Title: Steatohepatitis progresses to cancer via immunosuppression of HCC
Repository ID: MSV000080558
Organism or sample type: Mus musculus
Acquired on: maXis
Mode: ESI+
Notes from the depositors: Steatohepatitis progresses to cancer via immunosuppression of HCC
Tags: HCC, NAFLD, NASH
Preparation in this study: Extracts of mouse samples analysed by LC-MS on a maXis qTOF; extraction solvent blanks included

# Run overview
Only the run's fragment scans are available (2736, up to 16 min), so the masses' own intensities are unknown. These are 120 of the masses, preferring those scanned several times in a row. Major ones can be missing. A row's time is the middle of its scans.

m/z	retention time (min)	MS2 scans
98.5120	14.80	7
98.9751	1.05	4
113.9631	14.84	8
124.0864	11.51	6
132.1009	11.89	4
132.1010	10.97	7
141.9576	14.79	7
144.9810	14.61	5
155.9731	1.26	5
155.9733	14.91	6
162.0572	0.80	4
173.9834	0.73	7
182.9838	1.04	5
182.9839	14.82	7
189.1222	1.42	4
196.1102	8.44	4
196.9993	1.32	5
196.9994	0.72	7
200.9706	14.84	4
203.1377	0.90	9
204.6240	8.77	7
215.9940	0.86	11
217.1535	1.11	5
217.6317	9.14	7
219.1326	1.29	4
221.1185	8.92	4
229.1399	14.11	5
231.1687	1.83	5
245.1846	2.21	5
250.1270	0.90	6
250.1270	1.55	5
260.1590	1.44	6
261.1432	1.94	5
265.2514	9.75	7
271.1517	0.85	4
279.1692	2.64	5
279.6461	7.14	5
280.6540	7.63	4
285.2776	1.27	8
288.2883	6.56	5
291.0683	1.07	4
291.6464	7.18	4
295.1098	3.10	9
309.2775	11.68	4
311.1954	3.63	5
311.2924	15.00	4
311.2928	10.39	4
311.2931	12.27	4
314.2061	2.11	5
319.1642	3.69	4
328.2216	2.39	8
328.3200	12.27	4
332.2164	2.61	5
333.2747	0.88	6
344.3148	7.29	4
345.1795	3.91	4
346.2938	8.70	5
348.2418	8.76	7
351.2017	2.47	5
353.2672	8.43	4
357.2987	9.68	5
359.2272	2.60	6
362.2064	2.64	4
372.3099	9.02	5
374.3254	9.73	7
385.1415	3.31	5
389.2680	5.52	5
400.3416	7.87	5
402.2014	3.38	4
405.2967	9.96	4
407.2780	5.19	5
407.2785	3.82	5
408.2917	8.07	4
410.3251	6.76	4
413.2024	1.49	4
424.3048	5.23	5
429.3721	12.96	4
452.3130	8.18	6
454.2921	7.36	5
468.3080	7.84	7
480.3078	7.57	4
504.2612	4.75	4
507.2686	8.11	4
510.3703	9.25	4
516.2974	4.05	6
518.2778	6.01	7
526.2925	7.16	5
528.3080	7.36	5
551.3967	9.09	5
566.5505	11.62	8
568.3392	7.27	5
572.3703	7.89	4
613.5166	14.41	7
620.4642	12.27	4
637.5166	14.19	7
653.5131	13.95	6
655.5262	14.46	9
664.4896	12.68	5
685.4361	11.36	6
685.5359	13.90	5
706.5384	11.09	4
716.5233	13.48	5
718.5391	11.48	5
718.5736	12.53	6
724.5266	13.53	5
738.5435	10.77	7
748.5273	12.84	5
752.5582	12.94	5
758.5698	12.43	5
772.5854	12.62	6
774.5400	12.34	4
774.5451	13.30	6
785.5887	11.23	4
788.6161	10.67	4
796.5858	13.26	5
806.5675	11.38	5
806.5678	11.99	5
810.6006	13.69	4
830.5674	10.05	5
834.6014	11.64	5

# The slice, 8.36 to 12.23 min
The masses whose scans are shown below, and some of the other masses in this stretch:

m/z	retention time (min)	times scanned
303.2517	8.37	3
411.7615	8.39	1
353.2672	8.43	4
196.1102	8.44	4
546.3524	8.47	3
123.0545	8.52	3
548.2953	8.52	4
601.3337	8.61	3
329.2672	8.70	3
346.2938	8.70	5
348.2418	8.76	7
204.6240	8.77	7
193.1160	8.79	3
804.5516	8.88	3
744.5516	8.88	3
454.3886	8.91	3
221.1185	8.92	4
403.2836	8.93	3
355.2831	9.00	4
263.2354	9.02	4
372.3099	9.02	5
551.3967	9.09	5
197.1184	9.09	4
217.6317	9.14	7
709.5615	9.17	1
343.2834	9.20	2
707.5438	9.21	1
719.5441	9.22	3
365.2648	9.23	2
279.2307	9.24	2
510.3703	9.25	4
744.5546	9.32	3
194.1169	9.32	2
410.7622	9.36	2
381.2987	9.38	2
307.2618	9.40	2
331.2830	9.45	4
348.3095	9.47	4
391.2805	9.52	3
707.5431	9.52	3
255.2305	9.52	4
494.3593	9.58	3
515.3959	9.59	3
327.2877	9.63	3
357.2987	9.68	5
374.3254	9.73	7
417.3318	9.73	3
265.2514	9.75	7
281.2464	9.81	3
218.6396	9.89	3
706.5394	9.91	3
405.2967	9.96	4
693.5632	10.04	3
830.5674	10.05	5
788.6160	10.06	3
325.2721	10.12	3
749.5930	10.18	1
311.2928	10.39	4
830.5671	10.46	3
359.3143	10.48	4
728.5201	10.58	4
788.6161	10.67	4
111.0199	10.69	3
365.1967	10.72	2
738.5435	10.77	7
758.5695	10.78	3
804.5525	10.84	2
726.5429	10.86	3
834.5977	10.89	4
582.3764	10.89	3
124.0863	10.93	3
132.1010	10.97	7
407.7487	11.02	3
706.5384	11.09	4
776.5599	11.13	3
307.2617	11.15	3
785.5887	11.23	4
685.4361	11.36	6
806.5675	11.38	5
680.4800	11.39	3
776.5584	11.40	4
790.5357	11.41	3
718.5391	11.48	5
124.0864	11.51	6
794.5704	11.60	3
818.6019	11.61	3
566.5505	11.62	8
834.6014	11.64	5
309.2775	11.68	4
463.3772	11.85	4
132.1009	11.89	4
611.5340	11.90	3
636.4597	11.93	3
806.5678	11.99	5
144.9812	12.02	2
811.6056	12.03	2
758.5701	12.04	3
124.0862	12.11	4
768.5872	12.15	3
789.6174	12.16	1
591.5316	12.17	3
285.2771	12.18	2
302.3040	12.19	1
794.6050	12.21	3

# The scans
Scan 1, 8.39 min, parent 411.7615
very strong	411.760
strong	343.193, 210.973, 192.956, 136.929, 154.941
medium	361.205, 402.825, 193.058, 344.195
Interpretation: Unknown.

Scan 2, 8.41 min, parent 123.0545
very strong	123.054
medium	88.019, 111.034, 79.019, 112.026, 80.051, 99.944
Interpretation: Likely formula C6H6N2O ([M+H]+, ion C6H7N2O+).

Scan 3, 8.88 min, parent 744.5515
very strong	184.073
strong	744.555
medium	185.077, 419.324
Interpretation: Best ion formula, uncertain: C41H79NO8P+.
Annotated peaks: 744.555 C41H79NO8P+ precursor | 419.324 C23H48O4P+ | 184.073 C5H15NO4P+

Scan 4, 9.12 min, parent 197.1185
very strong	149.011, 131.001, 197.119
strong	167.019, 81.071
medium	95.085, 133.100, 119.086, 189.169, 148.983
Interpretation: Low-mass fragments fit 119.086 C9H11+, 95.085 C7H11+.

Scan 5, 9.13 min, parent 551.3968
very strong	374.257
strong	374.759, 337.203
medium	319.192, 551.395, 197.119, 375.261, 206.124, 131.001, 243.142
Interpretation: Best ion formula, uncertain: C31H56N2O4P+. Another ion of the same compound would help confirm this.

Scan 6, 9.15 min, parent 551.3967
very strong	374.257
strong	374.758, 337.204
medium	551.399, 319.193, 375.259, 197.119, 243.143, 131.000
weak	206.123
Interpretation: Best ion formula, uncertain: C31H56N2O4P+. Another ion of the same compound would help confirm this.

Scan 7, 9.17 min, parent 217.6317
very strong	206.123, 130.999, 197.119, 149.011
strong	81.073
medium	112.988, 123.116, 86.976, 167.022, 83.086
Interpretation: Unassigned.

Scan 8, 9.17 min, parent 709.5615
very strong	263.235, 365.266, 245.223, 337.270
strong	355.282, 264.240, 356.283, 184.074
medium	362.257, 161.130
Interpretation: Best ion formula, uncertain: C42H77O8+. Some main peaks are unassigned, so the spectrum may be mixed.

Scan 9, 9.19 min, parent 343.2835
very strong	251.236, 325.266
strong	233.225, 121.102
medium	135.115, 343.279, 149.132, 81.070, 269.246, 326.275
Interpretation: Lipid MG 17:1 (C20H38O4, [M+H]+); chains and positions are not fixed.
Annotated peaks: 343.279 C20H39O4+ precursor | 269.246 C17H33O2+ | 251.236 C17H31O+ | 233.225 C17H29+ | 149.132 C11H17+ | 81.070 C6H9+

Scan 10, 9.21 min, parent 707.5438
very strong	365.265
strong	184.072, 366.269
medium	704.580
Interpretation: Appears at about the same time as scan 9, and the two masses fit one molecule, C20H38O4, as [M+H]+ there and [2M+Na]+ here. That would make the ion C40H76NaO8+.

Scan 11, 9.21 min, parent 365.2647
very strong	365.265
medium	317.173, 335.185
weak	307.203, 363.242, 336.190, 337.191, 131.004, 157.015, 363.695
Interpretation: Elutes with scan 9, and the two masses fit one molecule, C20H38O4, as [M+H]+ there and [M+Na]+ here. That would make the ion C20H38NaO4+.

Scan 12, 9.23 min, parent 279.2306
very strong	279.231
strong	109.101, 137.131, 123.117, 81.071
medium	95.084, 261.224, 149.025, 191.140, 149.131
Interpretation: Composition C18H31O2+; not identified further.

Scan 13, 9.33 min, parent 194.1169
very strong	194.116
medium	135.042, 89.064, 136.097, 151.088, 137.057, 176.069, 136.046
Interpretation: Best ion formula, uncertain: C11H16NO2+.

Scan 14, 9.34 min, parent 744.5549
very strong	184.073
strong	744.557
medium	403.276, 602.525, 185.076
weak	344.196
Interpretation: Best ion formula, uncertain: C41H79NO8P+.
Annotated peaks: 744.557 C41H79NO8P+ precursor | 602.525 C35H73NO4P+ | 344.196 C17H31NO4P+ | 184.073 C5H15NO4P+

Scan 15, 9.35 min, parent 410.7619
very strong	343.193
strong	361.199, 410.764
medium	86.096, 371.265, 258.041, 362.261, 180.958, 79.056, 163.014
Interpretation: Low-mass fragments fit 86.096 C5H12N+.

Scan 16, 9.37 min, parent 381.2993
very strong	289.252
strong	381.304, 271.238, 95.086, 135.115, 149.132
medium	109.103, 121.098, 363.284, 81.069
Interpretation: Likely the lipid MG 20:3 (C23H40O4, [M+H]+).
Annotated peaks: 289.252 C20H33O+ | 149.132 C11H17+ | 135.115 C10H15+ | 95.086 C7H11+ | 81.069 C6H9+

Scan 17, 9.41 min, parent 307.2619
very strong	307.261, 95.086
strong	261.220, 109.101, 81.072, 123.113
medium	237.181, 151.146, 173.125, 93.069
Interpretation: Composition C20H35O2+; not identified further.

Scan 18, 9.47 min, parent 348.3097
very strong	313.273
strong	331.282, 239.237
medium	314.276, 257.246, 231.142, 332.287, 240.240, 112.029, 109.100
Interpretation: A weak lead: MG 16:0, C19H38O4, [M+NH4]+.
Annotated peaks: 331.282 C19H39O4+ | 313.273 C19H37O3+ | 257.246 C16H33O2+ | 239.237 C16H31O+ | 109.100 C8H13+

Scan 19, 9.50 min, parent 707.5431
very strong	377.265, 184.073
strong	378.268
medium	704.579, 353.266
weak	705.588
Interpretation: Best ion formula, uncertain: C38H77NO8P+. The selected precursor is its M+1 isotope peak.

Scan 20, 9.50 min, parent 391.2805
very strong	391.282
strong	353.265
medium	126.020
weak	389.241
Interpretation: Best ion formula, uncertain: C22H40NaO4+. Another ion of the same compound would help confirm this.

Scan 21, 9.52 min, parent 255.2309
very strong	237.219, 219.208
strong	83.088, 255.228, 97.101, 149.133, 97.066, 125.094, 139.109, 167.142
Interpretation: Composition C16H31O2+; not identified further. This scan alone may not settle the call.

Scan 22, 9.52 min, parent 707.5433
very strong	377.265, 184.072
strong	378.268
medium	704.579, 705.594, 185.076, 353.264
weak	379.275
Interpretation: A weak lead: PC 30:0, C38H76NO8P, [M+H]+. The selected precursor is its M+1 isotope peak.

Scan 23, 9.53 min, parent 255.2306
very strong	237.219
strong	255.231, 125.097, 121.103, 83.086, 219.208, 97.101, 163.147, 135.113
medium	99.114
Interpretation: Composition C16H31O2+; not identified further.

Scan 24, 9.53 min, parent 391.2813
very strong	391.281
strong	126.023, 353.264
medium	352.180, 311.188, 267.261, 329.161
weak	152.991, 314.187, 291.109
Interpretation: Best ion formula, uncertain: C22H40NaO4+. Another ion of the same compound would help confirm this.

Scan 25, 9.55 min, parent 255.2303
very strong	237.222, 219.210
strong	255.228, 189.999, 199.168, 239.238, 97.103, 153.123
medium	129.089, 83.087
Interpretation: Composition C16H31O2+; not identified further.

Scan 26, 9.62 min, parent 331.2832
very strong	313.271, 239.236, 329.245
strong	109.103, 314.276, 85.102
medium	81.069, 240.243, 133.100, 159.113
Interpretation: Elutes with scan 18, and the two masses fit one molecule, C19H38O4, as [M+NH4]+ there and [M+H]+ here. A weak lead: MG 16:0, C19H38O4, [M+H]+.
Annotated peaks: 313.271 C19H37O3+ | 239.236 C16H31O+ | 133.100 C10H13+ | 85.102 C6H13+ | 81.069 C6H9+

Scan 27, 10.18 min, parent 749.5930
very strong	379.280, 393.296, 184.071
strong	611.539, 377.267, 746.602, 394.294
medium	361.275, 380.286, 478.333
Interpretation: Not annotated.

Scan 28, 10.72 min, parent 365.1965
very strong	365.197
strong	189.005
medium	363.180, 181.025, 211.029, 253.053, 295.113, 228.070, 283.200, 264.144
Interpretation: No annotation.

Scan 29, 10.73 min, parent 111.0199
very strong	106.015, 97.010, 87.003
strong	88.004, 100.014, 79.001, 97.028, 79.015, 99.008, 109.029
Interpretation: Not annotated.

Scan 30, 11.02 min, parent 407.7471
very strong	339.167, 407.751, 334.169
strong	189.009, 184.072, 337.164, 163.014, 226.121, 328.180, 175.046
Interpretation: No confident match or formula.

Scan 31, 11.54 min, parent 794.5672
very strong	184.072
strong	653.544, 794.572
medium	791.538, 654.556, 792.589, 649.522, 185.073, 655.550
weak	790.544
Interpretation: Composition C45H81NO8P+; not identified further. Likely class: Glycerophospholipids. This scan alone may not settle the call.
Annotated peaks: 794.572 C45H81NO8P+ precursor | 654.556 C39H77NO4P+ | 184.072 C5H15NO4P+

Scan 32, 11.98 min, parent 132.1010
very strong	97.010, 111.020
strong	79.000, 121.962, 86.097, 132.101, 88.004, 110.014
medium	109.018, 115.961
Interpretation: Composition C6H14NO2+; not identified further. This scan alone may not settle the call. Some main peaks are unassigned, so the spectrum may be mixed.

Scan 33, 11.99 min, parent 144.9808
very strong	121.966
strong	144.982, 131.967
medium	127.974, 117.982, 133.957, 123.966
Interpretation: Reads as inorganic or metal-containing ion.

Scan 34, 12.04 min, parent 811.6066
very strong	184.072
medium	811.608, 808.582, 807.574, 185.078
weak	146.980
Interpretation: A weak lead: PC 38:4, C46H84NO8P, [M+H]+. The selected precursor is its M+1 isotope peak.

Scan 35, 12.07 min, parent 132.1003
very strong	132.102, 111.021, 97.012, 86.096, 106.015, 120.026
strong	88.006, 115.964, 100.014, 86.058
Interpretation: Composition C6H14NO2+; not identified further. Some main peaks are unassigned, so the spectrum may be mixed.

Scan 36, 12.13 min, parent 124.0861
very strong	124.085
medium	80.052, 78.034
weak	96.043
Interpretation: Likely formula C6H9N3 ([M+H]+, ion C6H10N3+).

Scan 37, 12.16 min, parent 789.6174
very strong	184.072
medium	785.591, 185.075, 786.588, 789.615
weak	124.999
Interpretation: A weak lead: PC 36:1, C44H86NO8P, [M+H]+. The selected precursor is its M+1 isotope peak.

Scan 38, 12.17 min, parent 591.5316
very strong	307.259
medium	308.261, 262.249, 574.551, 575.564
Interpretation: Tentatively ethyl hexadecanoate, CCCCCCCCCCCCCCCC(=O)OCC or a related isomer (C18H36O2, [2M+Na]+). Another ion of the same compound would help confirm this.
Annotated peaks: 307.259 C18H36NaO2+

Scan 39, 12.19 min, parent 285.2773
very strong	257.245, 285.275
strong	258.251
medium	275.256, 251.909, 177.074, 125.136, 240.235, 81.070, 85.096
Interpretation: Appears at about the same time as scan 38, and the two masses fit one molecule, C18H36O2, as [2M+Na]+ there and [M+H]+ here. Without that clue: Precursor loses C2H4 to 257.245. Low-mass fragments fit 81.070 C6H9+.

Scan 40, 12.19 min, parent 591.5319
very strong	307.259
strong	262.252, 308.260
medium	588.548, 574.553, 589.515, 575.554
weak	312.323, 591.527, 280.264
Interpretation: Tentatively ethyl hexadecanoate, CCCCCCCCCCCCCCCC(=O)OCC or a related isomer (C18H36O2, [2M+Na]+). Another ion of the same compound would help confirm this.
Annotated peaks: 591.527 C36H72NaO4+ precursor | 307.259 C18H36NaO2+

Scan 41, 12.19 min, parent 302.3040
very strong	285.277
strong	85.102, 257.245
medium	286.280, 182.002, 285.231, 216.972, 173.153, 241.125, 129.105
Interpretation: Comes out with scan 38, and the two masses fit one molecule, C18H36O2, as [2M+Na]+ there and [M+NH4]+ here. The ion is then C18H40NO2+.
Chance of each structure for C18H36O2 [M+NH4]+: stearic acid, CCCCCCCCCCCCCCCCCC(=O)O, p=33% | none of these, p=67%
Annotated peaks: 285.277 C18H37O2+ | 257.245 C16H33O2+ | 173.153 C10H21O2+

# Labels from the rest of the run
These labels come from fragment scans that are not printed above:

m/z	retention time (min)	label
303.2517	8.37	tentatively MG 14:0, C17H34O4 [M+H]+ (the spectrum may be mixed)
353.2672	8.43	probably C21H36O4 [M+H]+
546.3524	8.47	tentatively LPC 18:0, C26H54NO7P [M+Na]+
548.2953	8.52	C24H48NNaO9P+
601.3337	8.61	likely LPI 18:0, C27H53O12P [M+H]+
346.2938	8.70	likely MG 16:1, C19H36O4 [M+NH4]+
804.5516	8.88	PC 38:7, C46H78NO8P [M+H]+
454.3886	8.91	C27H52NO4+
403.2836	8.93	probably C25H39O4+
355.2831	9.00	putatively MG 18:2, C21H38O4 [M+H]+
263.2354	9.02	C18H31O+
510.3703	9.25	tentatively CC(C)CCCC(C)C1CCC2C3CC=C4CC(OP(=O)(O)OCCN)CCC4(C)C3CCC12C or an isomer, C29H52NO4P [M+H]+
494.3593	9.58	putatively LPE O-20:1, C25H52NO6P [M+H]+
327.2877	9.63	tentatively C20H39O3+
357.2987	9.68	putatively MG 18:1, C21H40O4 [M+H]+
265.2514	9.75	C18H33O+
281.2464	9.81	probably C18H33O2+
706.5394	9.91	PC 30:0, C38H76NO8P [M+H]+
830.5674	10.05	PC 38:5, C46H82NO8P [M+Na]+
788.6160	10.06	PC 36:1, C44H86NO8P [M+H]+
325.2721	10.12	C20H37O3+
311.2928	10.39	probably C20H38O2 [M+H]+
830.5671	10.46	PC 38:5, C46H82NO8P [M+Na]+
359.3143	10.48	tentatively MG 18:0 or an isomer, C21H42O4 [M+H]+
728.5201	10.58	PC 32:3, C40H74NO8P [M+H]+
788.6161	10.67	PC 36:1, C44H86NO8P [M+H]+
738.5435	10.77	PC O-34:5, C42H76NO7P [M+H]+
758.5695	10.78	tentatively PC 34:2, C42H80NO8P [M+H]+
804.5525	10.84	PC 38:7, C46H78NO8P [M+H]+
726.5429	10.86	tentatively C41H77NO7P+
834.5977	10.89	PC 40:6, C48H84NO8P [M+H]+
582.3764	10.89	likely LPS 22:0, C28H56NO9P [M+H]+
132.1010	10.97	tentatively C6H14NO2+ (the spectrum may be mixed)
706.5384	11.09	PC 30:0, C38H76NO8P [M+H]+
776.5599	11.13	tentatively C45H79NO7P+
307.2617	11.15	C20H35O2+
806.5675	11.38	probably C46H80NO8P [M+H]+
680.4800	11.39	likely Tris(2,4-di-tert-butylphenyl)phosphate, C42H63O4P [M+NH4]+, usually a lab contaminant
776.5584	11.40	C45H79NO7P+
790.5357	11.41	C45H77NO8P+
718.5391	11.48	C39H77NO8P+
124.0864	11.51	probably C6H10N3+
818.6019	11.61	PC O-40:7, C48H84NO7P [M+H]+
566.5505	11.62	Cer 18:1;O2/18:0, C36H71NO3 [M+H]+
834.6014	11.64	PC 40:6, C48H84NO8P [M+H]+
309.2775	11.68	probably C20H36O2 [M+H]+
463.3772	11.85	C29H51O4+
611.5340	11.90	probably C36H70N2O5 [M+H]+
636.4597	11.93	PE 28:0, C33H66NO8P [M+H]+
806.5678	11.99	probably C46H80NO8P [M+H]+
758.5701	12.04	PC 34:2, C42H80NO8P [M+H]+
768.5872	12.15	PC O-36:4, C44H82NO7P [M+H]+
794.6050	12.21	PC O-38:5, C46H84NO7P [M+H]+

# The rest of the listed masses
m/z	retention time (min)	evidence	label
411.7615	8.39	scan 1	unknown
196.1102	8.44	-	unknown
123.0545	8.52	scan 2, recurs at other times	probably C6H6N2O [M+H]+ (perhaps background, or a peak's tail)
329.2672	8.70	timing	probably [M+H]+ of the molecule that gives 346.2938 (likely MG 16:1)
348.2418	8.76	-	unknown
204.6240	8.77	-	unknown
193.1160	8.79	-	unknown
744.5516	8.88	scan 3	tentatively C41H79NO8P+
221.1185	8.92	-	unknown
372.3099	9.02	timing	probably [M+NH4]+ of the molecule that gives 355.2831 (putatively MG 18:2)
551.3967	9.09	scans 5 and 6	tentatively C31H56N2O4P+
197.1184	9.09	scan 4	unknown
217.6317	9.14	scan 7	unknown
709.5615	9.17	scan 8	tentatively C42H77O8+ (the spectrum may be mixed)
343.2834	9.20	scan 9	MG 17:1, C20H38O4 [M+H]+
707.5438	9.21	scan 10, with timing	probably [2M+Na]+ of the molecule that gives 343.2834 (MG 17:1)
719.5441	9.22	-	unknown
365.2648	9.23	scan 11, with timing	probably [M+Na]+ of the molecule that gives 343.2834 (MG 17:1)
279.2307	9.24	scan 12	probably C18H31O2+
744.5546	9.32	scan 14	tentatively C41H79NO8P+
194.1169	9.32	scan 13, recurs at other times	tentatively C11H16NO2+ (perhaps background, or a peak's tail)
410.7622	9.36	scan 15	unknown
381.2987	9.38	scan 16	likely MG 20:3, C23H40O4 [M+H]+
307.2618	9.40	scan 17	probably C20H35O2+
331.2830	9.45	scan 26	tentatively MG 16:0, C19H38O4 [M+H]+
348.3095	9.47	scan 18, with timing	probably [M+NH4]+ of the molecule that gives 331.2830 (tentatively MG 16:0)
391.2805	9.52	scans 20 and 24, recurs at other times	tentatively C22H40NaO4+ (perhaps background, or a peak's tail)
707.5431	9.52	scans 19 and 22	perhaps an isotope peak of C38H77NO8P+
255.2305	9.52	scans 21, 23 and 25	probably C16H31O2+
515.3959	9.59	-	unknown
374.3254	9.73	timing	probably [M+NH4]+ of the molecule that gives 357.2987 (putatively MG 18:1)
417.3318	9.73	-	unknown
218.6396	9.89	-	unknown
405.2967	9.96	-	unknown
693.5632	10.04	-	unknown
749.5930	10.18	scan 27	unknown
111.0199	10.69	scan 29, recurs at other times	unknown (perhaps background, or a peak's tail)
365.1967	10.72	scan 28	unknown
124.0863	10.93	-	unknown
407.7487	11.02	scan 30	unknown
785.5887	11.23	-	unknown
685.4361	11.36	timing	probably [M+Na]+ of the molecule that gives 680.4800 (likely Tris(2,4-di-tert-butylphenyl)phosphate), usually a lab contaminant
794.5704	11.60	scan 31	probably C45H81NO8P+
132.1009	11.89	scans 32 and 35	probably C6H14NO2+ (the spectrum may be mixed)
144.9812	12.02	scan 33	probably an inorganic or metal-containing ion
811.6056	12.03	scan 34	perhaps an isotope peak of C46H85NO8P+
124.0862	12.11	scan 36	probably C6H9N3 [M+H]+
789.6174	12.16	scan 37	perhaps an isotope peak of C44H87NO8P+
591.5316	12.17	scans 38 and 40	tentatively ethyl hexadecanoate or an isomer, C18H36O2 [2M+Na]+
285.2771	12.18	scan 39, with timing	probably [M+H]+ of the molecule that gives 591.5316 (tentatively ethyl hexadecanoate or an isomer)
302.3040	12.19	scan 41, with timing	probably [M+NH4]+ of the molecule that gives 591.5316 (tentatively ethyl hexadecanoate or an isomer)

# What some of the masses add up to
- At 8.70 min, 2 masses probably come from one molecule, likely MG 16:1 (C19H36O4): 346.2938 [M+NH4]+ and 329.2672 [M+H]+.
- At 9.00 min, 2 masses probably come from one molecule, putatively MG 18:2 (C21H38O4): 355.2831 [M+H]+ and 372.3099 [M+NH4]+.
- At 9.20 min, 3 masses probably come from one molecule, MG 17:1 (C20H38O4): 343.2834 [M+H]+, 365.2648 [M+Na]+ and 707.5438 [2M+Na]+.
- At 9.45 min, 2 masses probably come from one molecule, tentatively MG 16:0 (C19H38O4): 331.2830 [M+H]+ and 348.3095 [M+NH4]+.
- At 9.68 min, 2 masses probably come from one molecule, putatively MG 18:1 (C21H40O4): 357.2987 [M+H]+ and 374.3254 [M+NH4]+.
- At 11.39 min, 2 masses probably come from one molecule, likely Tris(2,4-di-tert-butylphenyl)phosphate (C42H63O4P), usually a lab contaminant: 680.4800 [M+NH4]+ and 685.4361 [M+Na]+.
- At 12.17 min, 3 masses probably come from one molecule, tentatively ethyl hexadecanoate or an isomer (C18H36O2): 591.5316 [2M+Na]+, 285.2771 [M+H]+ and 302.3040 [M+NH4]+.